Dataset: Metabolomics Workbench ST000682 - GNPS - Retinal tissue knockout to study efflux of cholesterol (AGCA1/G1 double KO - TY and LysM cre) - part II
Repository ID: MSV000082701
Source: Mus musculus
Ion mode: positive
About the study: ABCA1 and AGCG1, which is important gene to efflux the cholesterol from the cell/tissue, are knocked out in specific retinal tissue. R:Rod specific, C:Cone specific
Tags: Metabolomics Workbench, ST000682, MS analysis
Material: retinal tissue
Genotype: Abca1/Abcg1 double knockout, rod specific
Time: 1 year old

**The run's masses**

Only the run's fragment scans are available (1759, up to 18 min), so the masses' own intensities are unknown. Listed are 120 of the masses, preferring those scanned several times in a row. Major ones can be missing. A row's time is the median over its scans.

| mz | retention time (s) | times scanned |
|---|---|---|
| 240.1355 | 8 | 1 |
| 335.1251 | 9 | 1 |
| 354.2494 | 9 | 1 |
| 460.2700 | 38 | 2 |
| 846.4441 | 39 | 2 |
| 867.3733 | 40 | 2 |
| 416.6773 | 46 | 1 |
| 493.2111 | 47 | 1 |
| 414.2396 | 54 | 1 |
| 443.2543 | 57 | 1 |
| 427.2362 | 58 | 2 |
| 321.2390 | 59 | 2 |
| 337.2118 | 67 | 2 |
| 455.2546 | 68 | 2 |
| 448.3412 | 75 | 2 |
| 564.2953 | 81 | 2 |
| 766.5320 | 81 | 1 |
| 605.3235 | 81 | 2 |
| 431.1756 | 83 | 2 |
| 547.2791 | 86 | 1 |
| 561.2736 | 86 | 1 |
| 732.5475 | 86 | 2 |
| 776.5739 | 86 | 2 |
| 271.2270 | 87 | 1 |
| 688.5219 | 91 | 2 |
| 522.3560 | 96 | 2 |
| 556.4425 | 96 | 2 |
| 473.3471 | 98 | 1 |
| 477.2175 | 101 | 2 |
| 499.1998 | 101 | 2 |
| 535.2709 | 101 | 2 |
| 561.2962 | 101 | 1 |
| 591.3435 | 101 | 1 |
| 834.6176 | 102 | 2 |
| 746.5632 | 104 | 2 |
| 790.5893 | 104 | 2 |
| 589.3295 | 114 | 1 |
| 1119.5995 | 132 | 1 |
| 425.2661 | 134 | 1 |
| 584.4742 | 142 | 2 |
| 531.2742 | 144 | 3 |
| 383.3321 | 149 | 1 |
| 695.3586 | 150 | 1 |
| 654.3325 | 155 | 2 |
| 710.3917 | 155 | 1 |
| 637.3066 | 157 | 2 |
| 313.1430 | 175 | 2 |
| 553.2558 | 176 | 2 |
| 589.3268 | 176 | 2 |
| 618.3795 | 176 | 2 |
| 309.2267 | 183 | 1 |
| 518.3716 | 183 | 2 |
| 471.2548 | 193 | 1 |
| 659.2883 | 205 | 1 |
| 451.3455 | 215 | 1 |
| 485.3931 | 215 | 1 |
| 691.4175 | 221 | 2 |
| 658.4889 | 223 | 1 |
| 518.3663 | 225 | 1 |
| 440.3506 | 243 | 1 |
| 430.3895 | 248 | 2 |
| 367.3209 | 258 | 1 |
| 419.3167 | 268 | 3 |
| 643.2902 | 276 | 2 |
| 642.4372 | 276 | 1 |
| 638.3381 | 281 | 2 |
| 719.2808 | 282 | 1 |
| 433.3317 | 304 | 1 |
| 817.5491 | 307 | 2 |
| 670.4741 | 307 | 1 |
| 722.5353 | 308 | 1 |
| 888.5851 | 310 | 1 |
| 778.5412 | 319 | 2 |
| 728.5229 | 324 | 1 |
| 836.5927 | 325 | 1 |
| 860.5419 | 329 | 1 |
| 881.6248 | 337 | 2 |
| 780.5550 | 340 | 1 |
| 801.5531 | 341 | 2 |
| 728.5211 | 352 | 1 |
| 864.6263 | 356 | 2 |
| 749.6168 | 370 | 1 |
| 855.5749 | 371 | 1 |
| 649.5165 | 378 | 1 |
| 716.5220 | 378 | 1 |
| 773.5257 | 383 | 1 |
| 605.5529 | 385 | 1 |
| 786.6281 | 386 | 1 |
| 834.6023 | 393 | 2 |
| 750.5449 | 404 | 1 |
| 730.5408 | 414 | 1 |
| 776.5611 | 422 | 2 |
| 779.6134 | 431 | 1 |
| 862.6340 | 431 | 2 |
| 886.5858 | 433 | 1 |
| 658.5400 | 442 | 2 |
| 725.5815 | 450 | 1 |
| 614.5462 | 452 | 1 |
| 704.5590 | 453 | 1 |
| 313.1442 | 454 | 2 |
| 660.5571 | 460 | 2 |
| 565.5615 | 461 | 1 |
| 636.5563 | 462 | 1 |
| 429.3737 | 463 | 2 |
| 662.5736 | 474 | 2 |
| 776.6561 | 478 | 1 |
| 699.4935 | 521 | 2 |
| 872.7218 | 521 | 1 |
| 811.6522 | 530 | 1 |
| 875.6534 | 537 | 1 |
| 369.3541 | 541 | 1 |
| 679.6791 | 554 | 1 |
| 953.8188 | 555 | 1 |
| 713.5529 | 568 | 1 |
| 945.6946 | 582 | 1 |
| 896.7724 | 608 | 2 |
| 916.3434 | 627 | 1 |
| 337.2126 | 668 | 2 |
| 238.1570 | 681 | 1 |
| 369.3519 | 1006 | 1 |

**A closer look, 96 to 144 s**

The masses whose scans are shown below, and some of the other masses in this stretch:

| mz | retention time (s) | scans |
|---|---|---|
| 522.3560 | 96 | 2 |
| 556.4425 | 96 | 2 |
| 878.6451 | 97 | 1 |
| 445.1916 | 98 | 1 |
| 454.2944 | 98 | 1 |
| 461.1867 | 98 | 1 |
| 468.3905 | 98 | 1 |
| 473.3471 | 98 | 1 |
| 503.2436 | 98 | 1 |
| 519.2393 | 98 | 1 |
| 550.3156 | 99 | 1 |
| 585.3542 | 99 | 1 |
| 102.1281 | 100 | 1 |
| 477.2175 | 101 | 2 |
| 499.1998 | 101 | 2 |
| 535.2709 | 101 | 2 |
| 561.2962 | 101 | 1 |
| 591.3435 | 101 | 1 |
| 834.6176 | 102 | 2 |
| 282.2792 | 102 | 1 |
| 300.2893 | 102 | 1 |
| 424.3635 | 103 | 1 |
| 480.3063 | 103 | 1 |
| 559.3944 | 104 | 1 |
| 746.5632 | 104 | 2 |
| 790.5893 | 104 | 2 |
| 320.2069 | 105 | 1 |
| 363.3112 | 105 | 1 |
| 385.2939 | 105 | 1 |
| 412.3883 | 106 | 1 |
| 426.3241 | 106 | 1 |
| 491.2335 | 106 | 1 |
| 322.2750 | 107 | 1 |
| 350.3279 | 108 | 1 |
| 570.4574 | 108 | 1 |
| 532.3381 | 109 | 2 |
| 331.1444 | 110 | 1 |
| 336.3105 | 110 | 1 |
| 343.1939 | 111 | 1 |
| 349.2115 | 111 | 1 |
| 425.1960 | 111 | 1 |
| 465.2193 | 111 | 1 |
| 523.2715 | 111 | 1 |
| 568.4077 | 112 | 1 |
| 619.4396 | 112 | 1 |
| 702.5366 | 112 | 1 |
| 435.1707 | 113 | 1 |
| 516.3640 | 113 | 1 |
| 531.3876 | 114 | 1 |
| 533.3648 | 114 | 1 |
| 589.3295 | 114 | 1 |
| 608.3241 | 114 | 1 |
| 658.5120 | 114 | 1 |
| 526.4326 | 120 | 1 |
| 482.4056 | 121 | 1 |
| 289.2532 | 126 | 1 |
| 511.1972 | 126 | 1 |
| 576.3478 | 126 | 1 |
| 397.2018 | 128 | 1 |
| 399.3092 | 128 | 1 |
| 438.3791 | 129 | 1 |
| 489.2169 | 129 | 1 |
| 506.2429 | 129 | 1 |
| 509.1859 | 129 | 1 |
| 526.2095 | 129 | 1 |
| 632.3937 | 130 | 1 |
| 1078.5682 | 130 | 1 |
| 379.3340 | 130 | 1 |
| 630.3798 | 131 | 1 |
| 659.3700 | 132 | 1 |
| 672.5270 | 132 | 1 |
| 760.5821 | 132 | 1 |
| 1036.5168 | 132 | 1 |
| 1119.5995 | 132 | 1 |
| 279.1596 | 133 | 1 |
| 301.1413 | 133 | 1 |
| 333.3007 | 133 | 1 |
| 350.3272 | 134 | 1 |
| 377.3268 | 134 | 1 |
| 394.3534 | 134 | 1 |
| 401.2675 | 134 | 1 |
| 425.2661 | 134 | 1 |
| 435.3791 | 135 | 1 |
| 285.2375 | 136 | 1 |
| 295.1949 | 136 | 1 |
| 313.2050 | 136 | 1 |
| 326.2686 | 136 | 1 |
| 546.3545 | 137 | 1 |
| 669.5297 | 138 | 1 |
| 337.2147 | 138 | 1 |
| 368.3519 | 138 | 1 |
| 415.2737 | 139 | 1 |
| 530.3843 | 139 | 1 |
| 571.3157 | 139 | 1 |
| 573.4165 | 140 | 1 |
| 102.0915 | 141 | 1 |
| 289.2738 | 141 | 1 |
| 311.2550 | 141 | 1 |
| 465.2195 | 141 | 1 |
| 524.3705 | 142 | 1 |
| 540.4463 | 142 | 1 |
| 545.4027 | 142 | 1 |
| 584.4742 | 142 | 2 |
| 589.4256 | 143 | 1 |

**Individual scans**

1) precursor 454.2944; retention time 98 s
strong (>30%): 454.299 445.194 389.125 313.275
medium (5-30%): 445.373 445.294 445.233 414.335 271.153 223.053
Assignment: LPE 16:0, C21H44NO7P, [M+H]+; lysophosphatidylethanolamine by its class-specific fragments.
Assigned peaks:
- 223.053 C11H12O3P+
- 313.275 C19H37O3+
- 454.299 precursor

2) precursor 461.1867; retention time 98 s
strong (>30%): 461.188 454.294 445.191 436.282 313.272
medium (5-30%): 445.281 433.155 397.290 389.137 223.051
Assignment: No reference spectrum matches. Formula: undetermined. Neutral losses: C2H4 to 433.155.

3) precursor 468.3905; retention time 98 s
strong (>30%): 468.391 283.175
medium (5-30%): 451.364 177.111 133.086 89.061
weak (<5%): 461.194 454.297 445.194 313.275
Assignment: C24H54NO7+; most likely C24H50O7 as [M+NH4]+. No structure assigned.
Assigned peaks:
- 283.175 C12H27O7+
- 451.364 C24H51O7+ (NH3 lost)
- 468.391 precursor
Structure candidates for C24H50O7 [M+NH4]+, most likely first:
- Hexaethylene glycol monododecyl ether, CCCCCCCCCCCCOCCOCCOCCOCCOCCOCCO: 0.45
- CCCCCCCCCCC(C)OCCOCCOCCOCCOCCOCCO (in silico): 0.04
- CCCCCCCC(CCCC)OCCOCCOCCOCCOCCOCCO: 0.03
- not listed: 0.48

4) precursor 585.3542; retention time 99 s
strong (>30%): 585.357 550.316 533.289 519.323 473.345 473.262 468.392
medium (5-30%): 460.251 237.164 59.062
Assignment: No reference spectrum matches. Formula: undetermined. Neutral losses: H2O + NH3 to 550.316.

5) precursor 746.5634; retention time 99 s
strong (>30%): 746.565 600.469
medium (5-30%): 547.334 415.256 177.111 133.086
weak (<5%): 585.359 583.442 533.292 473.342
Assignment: Tentative composition C37H80NO13+. This spectrum alone may not be enough to confirm it.

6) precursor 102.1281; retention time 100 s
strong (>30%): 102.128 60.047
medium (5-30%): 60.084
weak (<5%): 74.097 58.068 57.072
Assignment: Tentative composition C6H16N+. Some main peaks are unassigned, so the spectrum may be mixed.

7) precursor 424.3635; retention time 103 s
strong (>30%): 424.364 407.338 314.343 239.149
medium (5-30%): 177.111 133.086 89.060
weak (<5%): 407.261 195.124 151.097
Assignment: The ion is C22H50NO6+. Class: Organooxygen compounds.
Assigned peaks:
- 239.149 C10H23O6+
- 314.343 C20H44NO+
- 407.338 C22H47O6+ (NH3 lost)
- 424.364 precursor

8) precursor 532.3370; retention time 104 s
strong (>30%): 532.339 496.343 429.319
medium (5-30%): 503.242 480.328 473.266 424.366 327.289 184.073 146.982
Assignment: Tentative composition C25H52NNaO7P+.
Assigned peaks:
- 146.982 C2H5NaO4P+
- 327.289 C20H39O3+
- 473.266 C22H43NaO7P+ (C3H9N lost)
- 496.343 C24H51NO7P+ (CHNa lost)
- 532.339 precursor
Structure candidates for C25H52NO7P [M+Na]+, most likely first:
- 1-methyl-2-hexadecanoyl-glycero-3-phosphocholine, CCCCCCCCCCCCCCCC(=O)OC(COC)COP(=O)([O-])OCC[N+](C)(C)C: 0.09
- 1-hexadecanoyl-2-methyl-glycero-3-phosphocholine, CCCCCCCCCCCCCCCC(=O)OCC(COP(=O)([O-])OCC[N+](C)(C)C)OC: 0.07
- not listed: 0.84

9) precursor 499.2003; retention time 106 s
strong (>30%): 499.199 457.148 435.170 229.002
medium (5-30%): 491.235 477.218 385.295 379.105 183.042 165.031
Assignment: Tentative composition C22H38NaO7P2+. This ion alone may not settle the call.
Assigned peaks:
- 379.105 C13H26NaO7P2+
- 499.199 precursor

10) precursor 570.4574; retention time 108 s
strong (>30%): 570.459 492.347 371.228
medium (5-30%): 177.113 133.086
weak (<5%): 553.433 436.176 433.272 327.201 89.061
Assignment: C29H64NO9+; most likely C29H60O9 as [M+NH4]+. No structure assigned.

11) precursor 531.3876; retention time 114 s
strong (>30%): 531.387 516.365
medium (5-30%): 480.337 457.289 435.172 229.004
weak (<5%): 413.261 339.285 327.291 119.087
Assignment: The ion is C27H56NaO8+. This ion alone may not settle the call.

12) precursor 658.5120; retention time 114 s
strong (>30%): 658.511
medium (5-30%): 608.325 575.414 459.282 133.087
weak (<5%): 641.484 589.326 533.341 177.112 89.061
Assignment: C33H72NO11+; most likely C33H68O11 as [M+NH4]+. No structure assigned.
Assigned peaks:
- 133.087 C6H13O3+
- 177.112 C8H17O4+
- 459.282 C20H43O11+
- 641.484 C33H69O11+ (NH3 lost)
- 658.511 precursor
Structure candidates for C33H68O11 [M+NH4]+, most likely first:
- CCCCCCCCCCCC(C)OCCOCCOCCOCCOCCOCCOCCOCCOCCOCCO: 0.13
- C13-Alcohol-10-ethoxylate, CCCCCCCCCCCCCOCCOCCOCCOCCOCCOCCOCCOCCOCCOCCO: 0.07
- not listed: 0.80

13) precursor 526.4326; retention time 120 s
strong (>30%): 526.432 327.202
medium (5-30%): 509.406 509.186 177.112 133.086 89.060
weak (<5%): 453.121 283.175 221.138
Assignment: C27H60NO8+; most likely C27H56O8 as [M+NH4]+. No structure assigned.
Assigned peaks:
- 283.175 C12H27O7+
- 327.202 C14H31O8+
- 509.406 C27H57O8+ (NH3 lost)
- 526.432 precursor

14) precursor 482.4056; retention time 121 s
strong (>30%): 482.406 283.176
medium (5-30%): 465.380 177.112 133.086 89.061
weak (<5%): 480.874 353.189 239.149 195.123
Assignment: C25H56NO7+; most likely C25H52O7 as [M+NH4]+. No structure assigned.
Assigned peaks:
- 283.176 C12H27O7+
- 465.380 C25H53O7+ (NH3 lost)
- 482.406 precursor
Structure candidates for C25H52O7 [M+NH4]+, most likely first:
- CCCCCCCCCCCCCOCCOCCOCCOCCOCCOCCO: 0.22
- CCCCCCCCCCCC(C)OCCOCCOCCOCCOCCOCCO (in silico): 0.10
- not listed: 0.68

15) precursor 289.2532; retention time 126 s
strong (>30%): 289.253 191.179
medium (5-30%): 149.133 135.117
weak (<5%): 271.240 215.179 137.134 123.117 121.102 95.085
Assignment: The ion is C20H33O+.
Assigned peaks:
- 121.102 C9H13+
- 135.117 C10H15+
- 149.133 C11H17+
- 191.179 C14H23+ (C6H10O lost)
- 289.253 precursor

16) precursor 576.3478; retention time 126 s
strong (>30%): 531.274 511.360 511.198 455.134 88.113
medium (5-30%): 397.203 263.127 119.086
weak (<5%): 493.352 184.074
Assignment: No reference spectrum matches. Formula: undetermined. Small ions: 119.086 C9H11+, 88.113 C5H14N+.

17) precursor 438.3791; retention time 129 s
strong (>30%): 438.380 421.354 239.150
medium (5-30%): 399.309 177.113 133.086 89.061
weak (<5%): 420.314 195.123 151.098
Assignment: C23H52NO6+; most likely C23H48O6 as [M+NH4]+. No structure assigned.
Assigned peaks:
- 239.150 C10H23O6+
- 421.354 C23H49O6+ (NH3 lost)
- 438.380 precursor
Structure candidates for C23H48O6 [M+NH4]+, most likely first:
- 2-[2-[2-[2-(2-tridecoxyethoxy)ethoxy]ethoxy]ethoxy]ethanol, CCCCCCCCCCCCCOCCOCCOCCOCCOCCO: 0.20
- CCCCCCCCCCCC(C)OCCOCCOCCOCCOCCO (in silico): 0.08
- CC(C)CC(C)CCCC(C)CCOCCOCCOCCOCCOCCO: 0.03
- not listed: 0.69

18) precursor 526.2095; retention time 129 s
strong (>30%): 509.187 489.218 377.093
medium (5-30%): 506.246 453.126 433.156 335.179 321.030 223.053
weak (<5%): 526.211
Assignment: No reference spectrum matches. Ranked ion formulas (unconfirmed): C22H38N3NaO6PS+ 0.79. Top candidate: [M+Na]+ of C22H38N3O6PS. Assuming C22H38N3NaO6PS+: assigned ions: 509.187 C22H35N2NaO6PS+, 489.218 C22H38N2O6PS+.

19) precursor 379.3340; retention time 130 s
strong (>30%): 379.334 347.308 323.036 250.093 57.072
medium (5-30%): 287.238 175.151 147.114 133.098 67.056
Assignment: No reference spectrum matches. Formula: undetermined. Neutral losses: CH4O to 347.308.

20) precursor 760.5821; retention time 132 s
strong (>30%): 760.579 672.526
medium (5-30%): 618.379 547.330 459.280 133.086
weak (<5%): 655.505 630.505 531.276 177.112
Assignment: Tentative composition C38H82NO13+. A better scan would help confirm this.

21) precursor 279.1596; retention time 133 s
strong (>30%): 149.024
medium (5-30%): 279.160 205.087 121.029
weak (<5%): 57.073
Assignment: Tentatively Dibutyl phthalate, CCCCOC(=O)c1ccccc1C(=O)OCCCC or a related isomer (C16H22O4, [M+H]+).
Assigned peaks:
- 121.029 C7H5O2+
- 149.024 C8H5O3+
- 205.087 C12H13O3+ (C4H10O lost)
- 279.160 precursor
Structure candidates for C16H22O4 [M+H]+, most likely first:
- Dibutyl phthalate, CCCCOC(=O)c1ccccc1C(=O)OCCCC: 0.41
- Octyl hydrogen phthalate, CCCCCCCCOC(=O)c1ccccc1C(=O)O: 0.10
- Butyl isobutyl phthalate, CCCCOC(=O)c1ccccc1C(=O)OCC(C)C: 0.09
- Diisobutyl phthalate, CC(C)COC(=O)c1ccccc1C(=O)OCC(C)C: 0.08
- not listed: 0.32

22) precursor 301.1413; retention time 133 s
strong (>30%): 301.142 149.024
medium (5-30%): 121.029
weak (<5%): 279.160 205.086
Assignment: C16H22NaO4+; most likely C16H22O4 as [M+Na]+. No structure assigned. This ion alone may not settle the call.
Assigned peaks:
- 121.029 C7H5O2+
- 149.024 C8H5O3+
- 301.142 precursor

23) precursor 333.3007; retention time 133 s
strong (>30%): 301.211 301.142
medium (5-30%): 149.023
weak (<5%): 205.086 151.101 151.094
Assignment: The ion is C19H41O4+. This ion alone may not settle the call. Some main peaks are unassigned, so the spectrum may be mixed.

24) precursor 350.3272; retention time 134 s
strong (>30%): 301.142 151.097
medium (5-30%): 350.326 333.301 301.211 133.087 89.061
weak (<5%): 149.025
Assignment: C19H44NO4+; most likely C19H40O4 as [M+NH4]+. No structure assigned.
Assigned peaks:
- 151.097 C6H15O4+
- 333.301 C19H41O4+ (NH3 lost)
- 350.326 precursor
Structure candidates for C19H40O4 [M+NH4]+, most likely first:
- 2-[2-(2-tridecoxyethoxy)ethoxy]ethanol, CCCCCCCCCCCCCOCCOCCOCCO: 0.50
- not listed: 0.50

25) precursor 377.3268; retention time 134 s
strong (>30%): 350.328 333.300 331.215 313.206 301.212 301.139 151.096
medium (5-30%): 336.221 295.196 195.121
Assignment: Tentative composition C21H45O5+. A better scan would help confirm this.

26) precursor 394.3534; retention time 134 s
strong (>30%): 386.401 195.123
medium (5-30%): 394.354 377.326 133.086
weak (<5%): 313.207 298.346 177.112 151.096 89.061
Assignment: The ion is C21H48NO5+. Some main peaks are unassigned, so the spectrum may be mixed.

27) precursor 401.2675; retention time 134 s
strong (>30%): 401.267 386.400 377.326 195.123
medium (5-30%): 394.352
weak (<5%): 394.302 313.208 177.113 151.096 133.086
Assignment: Tentative composition C23H38NaO4+. This ion alone may not settle the call. Some main peaks are unassigned, so the spectrum may be mixed.

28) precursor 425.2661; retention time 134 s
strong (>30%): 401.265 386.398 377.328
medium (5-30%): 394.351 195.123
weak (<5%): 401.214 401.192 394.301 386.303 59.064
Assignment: Tentative composition C25H38NaO4+. This ion alone may not settle the call. Some main peaks are unassigned, so the spectrum may be mixed.

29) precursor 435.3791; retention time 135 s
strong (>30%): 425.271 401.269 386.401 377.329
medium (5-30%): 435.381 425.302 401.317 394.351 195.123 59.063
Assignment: Tentative composition C23H51N2O5+. This ion alone may not settle the call. Some main peaks are unassigned, so the spectrum may be mixed.

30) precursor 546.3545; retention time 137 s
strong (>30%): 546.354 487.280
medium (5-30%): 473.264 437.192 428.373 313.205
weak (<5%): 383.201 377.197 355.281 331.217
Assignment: Tentatively the lipid LPC 18:0 or its isomer PC O-18:0 (C26H54NO7P, [M+Na]+).
Assigned peaks:
- 355.281 C19H40NaO4+
- 428.373 C25H50NO4+
- 473.264 C22H43NaO7P+ (C4H11N lost)
- 487.280 C23H45NaO7P+ (C3H9N lost)
- 546.354 precursor

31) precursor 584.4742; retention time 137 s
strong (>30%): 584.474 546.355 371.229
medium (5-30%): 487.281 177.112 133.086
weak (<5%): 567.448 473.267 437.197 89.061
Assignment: Tentatively CCCCCCCCCCCCCCOCCOCCOCCOCCOCCOCCOCCOCCO or a related isomer (C30H62O9, [M+NH4]+).
Assigned peaks:
- 133.086 C6H13O3+
- 177.112 C8H17O4+
- 371.229 C16H35O9+
- 567.448 C30H63O9+ (NH3 lost)
- 584.474 precursor
Structure candidates for C30H62O9 [M+NH4]+, most likely first:
- CCCCCCCCCCCCCCOCCOCCOCCOCCOCCOCCOCCOCCO: 0.42
- CCCCCCCCCCCCC(C)OCCOCCOCCOCCOCCOCCOCCOCCO (in silico): 0.05
- not listed: 0.53

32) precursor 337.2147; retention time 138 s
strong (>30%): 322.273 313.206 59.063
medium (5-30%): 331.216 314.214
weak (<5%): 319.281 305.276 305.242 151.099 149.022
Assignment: Tentative composition C23H29O2+. Possibly formed in the source. Some main peaks are unassigned, so the spectrum may be mixed.

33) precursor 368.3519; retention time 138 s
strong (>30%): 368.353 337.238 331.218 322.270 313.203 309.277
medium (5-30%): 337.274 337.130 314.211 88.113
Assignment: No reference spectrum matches. Formula: undetermined. Neutral losses: C3H9N to 309.277.

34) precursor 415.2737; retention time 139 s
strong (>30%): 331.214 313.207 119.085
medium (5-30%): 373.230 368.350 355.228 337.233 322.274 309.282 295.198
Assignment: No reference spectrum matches. Formula: undetermined. Small ions: 119.085 C9H11+.

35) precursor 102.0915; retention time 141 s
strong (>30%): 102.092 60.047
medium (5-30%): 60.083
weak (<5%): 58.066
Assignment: Tentative composition C5H12NO+. Some main peaks are unassigned, so the spectrum may be mixed.

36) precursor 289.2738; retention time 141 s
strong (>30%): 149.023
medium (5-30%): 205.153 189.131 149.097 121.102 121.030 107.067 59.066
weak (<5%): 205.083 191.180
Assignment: Tentative composition C17H37O3+. This ion alone may not settle the call.

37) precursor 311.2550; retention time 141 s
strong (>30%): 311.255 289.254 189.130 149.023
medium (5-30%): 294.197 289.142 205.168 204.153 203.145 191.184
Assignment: Tentative composition C17H36NaO3+. This ion alone may not settle the call.

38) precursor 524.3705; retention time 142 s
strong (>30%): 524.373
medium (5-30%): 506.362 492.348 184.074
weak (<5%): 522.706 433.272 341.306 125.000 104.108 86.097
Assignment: Appears at about the same time as scan 30, and the two masses fit one molecule, C26H54NO7P, as [M+Na]+ there and [M+H]+ here. Lipid: LPC 18:0 (C26H54NO7P, [M+H]+). The spectrum gives chain length, not branching or attachment site.
Assigned peaks:
- 104.108 C5H14NO+
- 184.074 C5H15NO4P+
- 341.306 C21H41O3+
- 492.348 C25H51NO6P+ (CH4O lost)
- 506.362 C26H53NO6P+ (H2O lost)
- 524.373 precursor

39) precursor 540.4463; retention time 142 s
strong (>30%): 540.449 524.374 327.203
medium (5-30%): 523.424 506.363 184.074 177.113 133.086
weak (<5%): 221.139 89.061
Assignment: C28H62NO8+; most likely C28H58O8 as [M+NH4]+. No structure assigned.
Assigned peaks:
- 327.203 C14H31O8+
- 523.424 C28H59O8+ (NH3 lost)
- 540.449 precursor
Structure candidates for C28H58O8 [M+NH4]+, most likely first:
- CCCCCCCCCCCCCCOCCOCCOCCOCCOCCOCCOCCO: 0.41
- CCCCCCCCCCCCC(C)OCCOCCOCCOCCOCCOCCOCCO (in silico): 0.06
- not listed: 0.53

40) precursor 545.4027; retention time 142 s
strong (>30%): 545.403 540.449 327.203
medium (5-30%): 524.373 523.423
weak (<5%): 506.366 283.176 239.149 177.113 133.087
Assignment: Appears at about the same time as scan 39, and the two masses fit one molecule, C28H58O8, as [M+NH4]+ there and [M+Na]+ here. So this ion is probably C28H58NaO8+.

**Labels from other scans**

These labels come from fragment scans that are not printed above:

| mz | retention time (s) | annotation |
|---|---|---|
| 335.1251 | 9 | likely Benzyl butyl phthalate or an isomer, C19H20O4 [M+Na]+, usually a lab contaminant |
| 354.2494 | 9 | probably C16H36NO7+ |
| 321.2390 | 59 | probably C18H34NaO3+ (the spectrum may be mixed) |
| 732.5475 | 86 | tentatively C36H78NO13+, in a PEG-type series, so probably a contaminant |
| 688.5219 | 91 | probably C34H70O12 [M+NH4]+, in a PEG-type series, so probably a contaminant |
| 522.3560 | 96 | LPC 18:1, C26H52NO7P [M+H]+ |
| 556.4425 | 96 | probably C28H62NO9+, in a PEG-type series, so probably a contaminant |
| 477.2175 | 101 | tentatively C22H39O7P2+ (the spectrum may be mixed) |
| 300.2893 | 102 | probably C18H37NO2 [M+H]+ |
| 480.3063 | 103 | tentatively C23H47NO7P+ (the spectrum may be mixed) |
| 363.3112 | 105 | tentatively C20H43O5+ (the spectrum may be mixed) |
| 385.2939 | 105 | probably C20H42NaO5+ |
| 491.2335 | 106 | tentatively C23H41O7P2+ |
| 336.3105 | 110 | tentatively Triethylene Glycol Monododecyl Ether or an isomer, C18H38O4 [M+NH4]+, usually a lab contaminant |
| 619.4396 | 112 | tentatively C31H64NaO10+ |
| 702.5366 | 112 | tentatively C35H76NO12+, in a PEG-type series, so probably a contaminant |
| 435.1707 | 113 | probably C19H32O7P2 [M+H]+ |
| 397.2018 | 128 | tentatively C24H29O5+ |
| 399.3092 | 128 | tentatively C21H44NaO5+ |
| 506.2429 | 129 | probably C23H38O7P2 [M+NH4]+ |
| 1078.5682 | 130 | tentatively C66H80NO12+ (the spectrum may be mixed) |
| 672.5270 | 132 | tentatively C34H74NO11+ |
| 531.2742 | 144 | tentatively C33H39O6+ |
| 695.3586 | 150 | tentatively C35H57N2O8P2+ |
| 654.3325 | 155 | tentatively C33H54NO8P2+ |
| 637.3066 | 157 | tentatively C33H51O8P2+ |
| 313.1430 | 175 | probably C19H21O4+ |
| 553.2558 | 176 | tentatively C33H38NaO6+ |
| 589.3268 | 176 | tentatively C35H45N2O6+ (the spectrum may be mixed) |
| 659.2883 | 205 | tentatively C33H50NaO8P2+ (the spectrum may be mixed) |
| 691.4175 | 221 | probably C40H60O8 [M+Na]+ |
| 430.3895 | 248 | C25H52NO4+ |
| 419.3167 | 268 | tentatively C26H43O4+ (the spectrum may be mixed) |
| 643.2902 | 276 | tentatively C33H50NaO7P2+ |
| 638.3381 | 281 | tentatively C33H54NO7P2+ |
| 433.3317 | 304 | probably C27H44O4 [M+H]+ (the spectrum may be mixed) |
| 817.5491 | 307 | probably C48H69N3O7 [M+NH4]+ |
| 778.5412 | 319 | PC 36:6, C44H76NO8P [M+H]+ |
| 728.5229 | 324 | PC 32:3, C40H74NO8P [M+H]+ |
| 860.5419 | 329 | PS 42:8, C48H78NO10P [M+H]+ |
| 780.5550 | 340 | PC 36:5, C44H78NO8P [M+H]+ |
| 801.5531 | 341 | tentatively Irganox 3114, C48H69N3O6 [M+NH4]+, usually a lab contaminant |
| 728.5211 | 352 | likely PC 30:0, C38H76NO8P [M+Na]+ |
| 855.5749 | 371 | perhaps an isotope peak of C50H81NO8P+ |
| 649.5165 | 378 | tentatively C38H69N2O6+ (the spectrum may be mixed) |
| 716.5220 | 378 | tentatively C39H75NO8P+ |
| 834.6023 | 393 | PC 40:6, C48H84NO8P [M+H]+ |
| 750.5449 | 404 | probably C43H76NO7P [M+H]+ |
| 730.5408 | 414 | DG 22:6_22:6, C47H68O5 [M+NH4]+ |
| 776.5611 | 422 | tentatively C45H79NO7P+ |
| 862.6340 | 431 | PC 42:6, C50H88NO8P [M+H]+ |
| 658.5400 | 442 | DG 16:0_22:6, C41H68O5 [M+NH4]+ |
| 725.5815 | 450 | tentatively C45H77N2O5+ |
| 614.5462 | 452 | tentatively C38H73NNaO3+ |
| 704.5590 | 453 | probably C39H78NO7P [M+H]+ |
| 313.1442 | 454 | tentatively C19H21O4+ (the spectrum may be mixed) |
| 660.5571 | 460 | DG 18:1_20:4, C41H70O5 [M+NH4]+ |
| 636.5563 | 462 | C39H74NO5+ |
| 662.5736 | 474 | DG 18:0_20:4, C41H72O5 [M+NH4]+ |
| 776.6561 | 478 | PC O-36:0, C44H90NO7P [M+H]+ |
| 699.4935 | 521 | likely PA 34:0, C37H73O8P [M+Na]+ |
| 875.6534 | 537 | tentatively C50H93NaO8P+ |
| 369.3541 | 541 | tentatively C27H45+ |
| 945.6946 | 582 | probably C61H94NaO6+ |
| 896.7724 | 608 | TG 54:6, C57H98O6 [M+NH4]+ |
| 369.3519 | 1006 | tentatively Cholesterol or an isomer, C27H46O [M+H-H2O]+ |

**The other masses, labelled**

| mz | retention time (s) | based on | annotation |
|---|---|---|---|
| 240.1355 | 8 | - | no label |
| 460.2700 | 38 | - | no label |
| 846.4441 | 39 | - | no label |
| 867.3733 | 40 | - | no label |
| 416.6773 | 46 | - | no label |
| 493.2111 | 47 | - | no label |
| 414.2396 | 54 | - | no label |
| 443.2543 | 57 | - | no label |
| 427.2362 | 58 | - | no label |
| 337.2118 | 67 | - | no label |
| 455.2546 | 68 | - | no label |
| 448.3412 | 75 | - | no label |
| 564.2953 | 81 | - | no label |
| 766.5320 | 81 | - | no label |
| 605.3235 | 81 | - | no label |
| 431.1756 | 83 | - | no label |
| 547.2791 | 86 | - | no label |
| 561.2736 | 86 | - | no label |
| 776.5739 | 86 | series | likely a PEG-type polymer or detergent, in a series with steps of C2H4O |
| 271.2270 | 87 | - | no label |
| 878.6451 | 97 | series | likely a PEG-type polymer or detergent, in a series with steps of C2H4O |
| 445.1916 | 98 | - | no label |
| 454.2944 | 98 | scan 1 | LPE 16:0, C21H44NO7P [M+H]+ |
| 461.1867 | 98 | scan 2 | no label |
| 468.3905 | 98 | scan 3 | probably C24H50O7 [M+NH4]+, in a PEG-type series, so probably a contaminant |
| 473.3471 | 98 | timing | probably [M+Na]+ of the molecule that gives 468.3905 (C24H50O7), in a PEG-type series, so probably a contaminant |
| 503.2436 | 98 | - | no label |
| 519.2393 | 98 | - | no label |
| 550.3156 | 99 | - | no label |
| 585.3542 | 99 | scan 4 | no label |
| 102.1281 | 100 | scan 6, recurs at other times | tentatively C6H16N+ (the spectrum may be mixed) (perhaps background, or a peak's tail) |
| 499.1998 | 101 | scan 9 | tentatively C22H38NaO7P2+ |
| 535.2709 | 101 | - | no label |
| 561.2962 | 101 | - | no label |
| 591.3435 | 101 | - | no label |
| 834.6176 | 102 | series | likely a PEG-type polymer or detergent, in a series with steps of C2H4O |
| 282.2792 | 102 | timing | probably [M+H-H2O]+ of the molecule that gives 300.2893 (C18H37NO2) |
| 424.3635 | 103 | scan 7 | C22H50NO6+, in a PEG-type series, so probably a contaminant |
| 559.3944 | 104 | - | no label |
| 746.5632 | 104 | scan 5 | tentatively C37H80NO13+, in a PEG-type series, so probably a contaminant |
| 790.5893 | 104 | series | likely a PEG-type polymer or detergent, in a series with steps of C2H4O |
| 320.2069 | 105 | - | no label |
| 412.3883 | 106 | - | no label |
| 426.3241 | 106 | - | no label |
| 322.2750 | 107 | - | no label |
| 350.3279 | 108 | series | likely a PEG-type polymer or detergent, in a series with steps of C2H4O |
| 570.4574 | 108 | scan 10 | probably C29H60O9 [M+NH4]+, in a PEG-type series, so probably a contaminant |
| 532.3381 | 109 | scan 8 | tentatively C25H52NNaO7P+ |
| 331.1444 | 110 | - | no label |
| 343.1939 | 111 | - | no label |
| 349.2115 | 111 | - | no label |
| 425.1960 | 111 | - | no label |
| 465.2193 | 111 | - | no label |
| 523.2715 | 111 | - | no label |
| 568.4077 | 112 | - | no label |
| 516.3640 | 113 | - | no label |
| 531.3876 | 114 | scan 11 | probably C27H56NaO8+ |
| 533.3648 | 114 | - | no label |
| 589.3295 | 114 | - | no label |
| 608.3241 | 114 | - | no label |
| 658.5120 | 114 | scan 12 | probably C33H68O11 [M+NH4]+, in a PEG-type series, so probably a contaminant |
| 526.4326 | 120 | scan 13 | probably C27H56O8 [M+NH4]+, in a PEG-type series, so probably a contaminant |
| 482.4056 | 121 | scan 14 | probably C25H52O7 [M+NH4]+, in a PEG-type series, so probably a contaminant |
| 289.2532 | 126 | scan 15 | C20H33O+ |
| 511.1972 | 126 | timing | probably [M+Na]+ of the molecule that gives 506.2429 (C23H38O7P2) |
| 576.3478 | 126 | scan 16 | no label |
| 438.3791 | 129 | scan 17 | probably C23H48O6 [M+NH4]+, in a PEG-type series, so probably a contaminant |
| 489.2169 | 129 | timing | probably [M+H]+ of the molecule that gives 506.2429 (C23H38O7P2) |
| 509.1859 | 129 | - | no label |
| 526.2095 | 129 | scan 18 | no label |
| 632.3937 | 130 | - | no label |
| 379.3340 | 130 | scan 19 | no label |
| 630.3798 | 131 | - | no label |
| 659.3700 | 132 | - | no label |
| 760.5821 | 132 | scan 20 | tentatively C38H82NO13+ |
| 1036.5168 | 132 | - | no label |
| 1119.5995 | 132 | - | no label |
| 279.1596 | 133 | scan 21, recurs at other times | tentatively Dibutyl phthalate or an isomer, C16H22O4 [M+H]+, usually a lab contaminant (perhaps background, or a peak's tail) |
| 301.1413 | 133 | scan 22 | probably C16H22O4 [M+Na]+ |
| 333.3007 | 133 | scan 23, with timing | probably [M+H]+ of the molecule that gives 350.3272 (C19H40O4), in a PEG-type series, so probably a contaminant |
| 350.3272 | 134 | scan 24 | probably C19H40O4 [M+NH4]+, in a PEG-type series, so probably a contaminant |
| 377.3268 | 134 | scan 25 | tentatively C21H45O5+ |
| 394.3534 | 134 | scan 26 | probably C21H48NO5+ (the spectrum may be mixed), in a PEG-type series, so probably a contaminant |
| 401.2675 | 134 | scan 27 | tentatively C23H38NaO4+ (the spectrum may be mixed) |
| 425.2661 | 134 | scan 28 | tentatively C25H38NaO4+ (the spectrum may be mixed) |
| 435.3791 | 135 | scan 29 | tentatively C23H51N2O5+ (the spectrum may be mixed) |
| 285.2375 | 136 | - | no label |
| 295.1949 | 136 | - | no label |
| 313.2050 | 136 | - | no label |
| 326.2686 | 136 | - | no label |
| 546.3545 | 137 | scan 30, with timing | probably [M+Na]+ of the molecule that gives 524.3705 (LPC 18:0) |
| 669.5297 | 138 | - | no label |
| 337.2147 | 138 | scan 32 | tentatively C23H29O2+ (the spectrum may be mixed) |
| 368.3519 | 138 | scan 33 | no label |
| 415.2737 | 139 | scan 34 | no label |
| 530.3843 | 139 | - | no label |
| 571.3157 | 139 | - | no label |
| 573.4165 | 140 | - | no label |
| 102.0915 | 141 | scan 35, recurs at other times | tentatively C5H12NO+ (the spectrum may be mixed) (perhaps background, or a peak's tail) |
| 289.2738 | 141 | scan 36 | tentatively C17H37O3+ |
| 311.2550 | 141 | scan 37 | tentatively C17H36NaO3+ |
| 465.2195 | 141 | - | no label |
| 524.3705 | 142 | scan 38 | LPC 18:0, C26H54NO7P [M+H]+ |
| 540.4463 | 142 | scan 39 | probably C28H58O8 [M+NH4]+ |
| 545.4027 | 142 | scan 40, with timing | probably [M+Na]+ of the molecule that gives 540.4463 (C28H58O8) |
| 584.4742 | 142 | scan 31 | tentatively CCCCCCCCCCCCCCOCCOCCOCCOCCOCCOCCOCCOCCO or an isomer, C30H62O9 [M+NH4]+, usually a lab contaminant |
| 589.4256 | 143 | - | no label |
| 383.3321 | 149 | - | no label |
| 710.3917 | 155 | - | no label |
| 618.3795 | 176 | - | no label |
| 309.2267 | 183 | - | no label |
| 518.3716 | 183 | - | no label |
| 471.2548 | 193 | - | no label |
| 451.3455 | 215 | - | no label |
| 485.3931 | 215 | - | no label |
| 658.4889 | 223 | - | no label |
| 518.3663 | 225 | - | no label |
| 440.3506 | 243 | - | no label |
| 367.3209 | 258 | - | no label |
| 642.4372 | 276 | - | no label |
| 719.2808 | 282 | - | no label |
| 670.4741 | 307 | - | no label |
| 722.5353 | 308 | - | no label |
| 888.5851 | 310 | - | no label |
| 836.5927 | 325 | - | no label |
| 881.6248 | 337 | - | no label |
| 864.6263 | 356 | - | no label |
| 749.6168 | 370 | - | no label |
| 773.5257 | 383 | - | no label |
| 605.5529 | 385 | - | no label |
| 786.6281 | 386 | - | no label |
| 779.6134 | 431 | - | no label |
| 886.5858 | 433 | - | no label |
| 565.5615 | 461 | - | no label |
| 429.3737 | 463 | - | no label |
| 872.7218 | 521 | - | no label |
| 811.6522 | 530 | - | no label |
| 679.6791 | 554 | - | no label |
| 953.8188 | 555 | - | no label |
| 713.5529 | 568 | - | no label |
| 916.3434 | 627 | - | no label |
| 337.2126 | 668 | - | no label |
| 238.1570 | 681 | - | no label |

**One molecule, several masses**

- At 98 s, 2 masses probably come from one molecule, C24H50O7, in a PEG-type series, so probably a contaminant: 468.3905 [M+NH4]+ and 473.3471 [M+Na]+.
- At 102 s, 2 masses probably come from one molecule, C18H37NO2: 300.2893 [M+H]+ and 282.2792 [M+H-H2O]+.
- At 129 s, 3 masses probably come from one molecule, C23H38O7P2: 506.2429 [M+NH4]+, 489.2169 [M+H]+ and 511.1972 [M+Na]+.
- At 134 s, 2 masses probably come from one molecule, C19H40O4, in a PEG-type series, so probably a contaminant: 350.3272 [M+NH4]+ and 333.3007 [M+H]+.
- At 142 s, 2 masses probably come from one molecule, LPC 18:0 (C26H54NO7P): 524.3705 [M+H]+ and 546.3545 [M+Na]+.
- At 142 s, 2 masses probably come from one molecule, C28H58O8: 540.4463 [M+NH4]+ and 545.4027 [M+Na]+.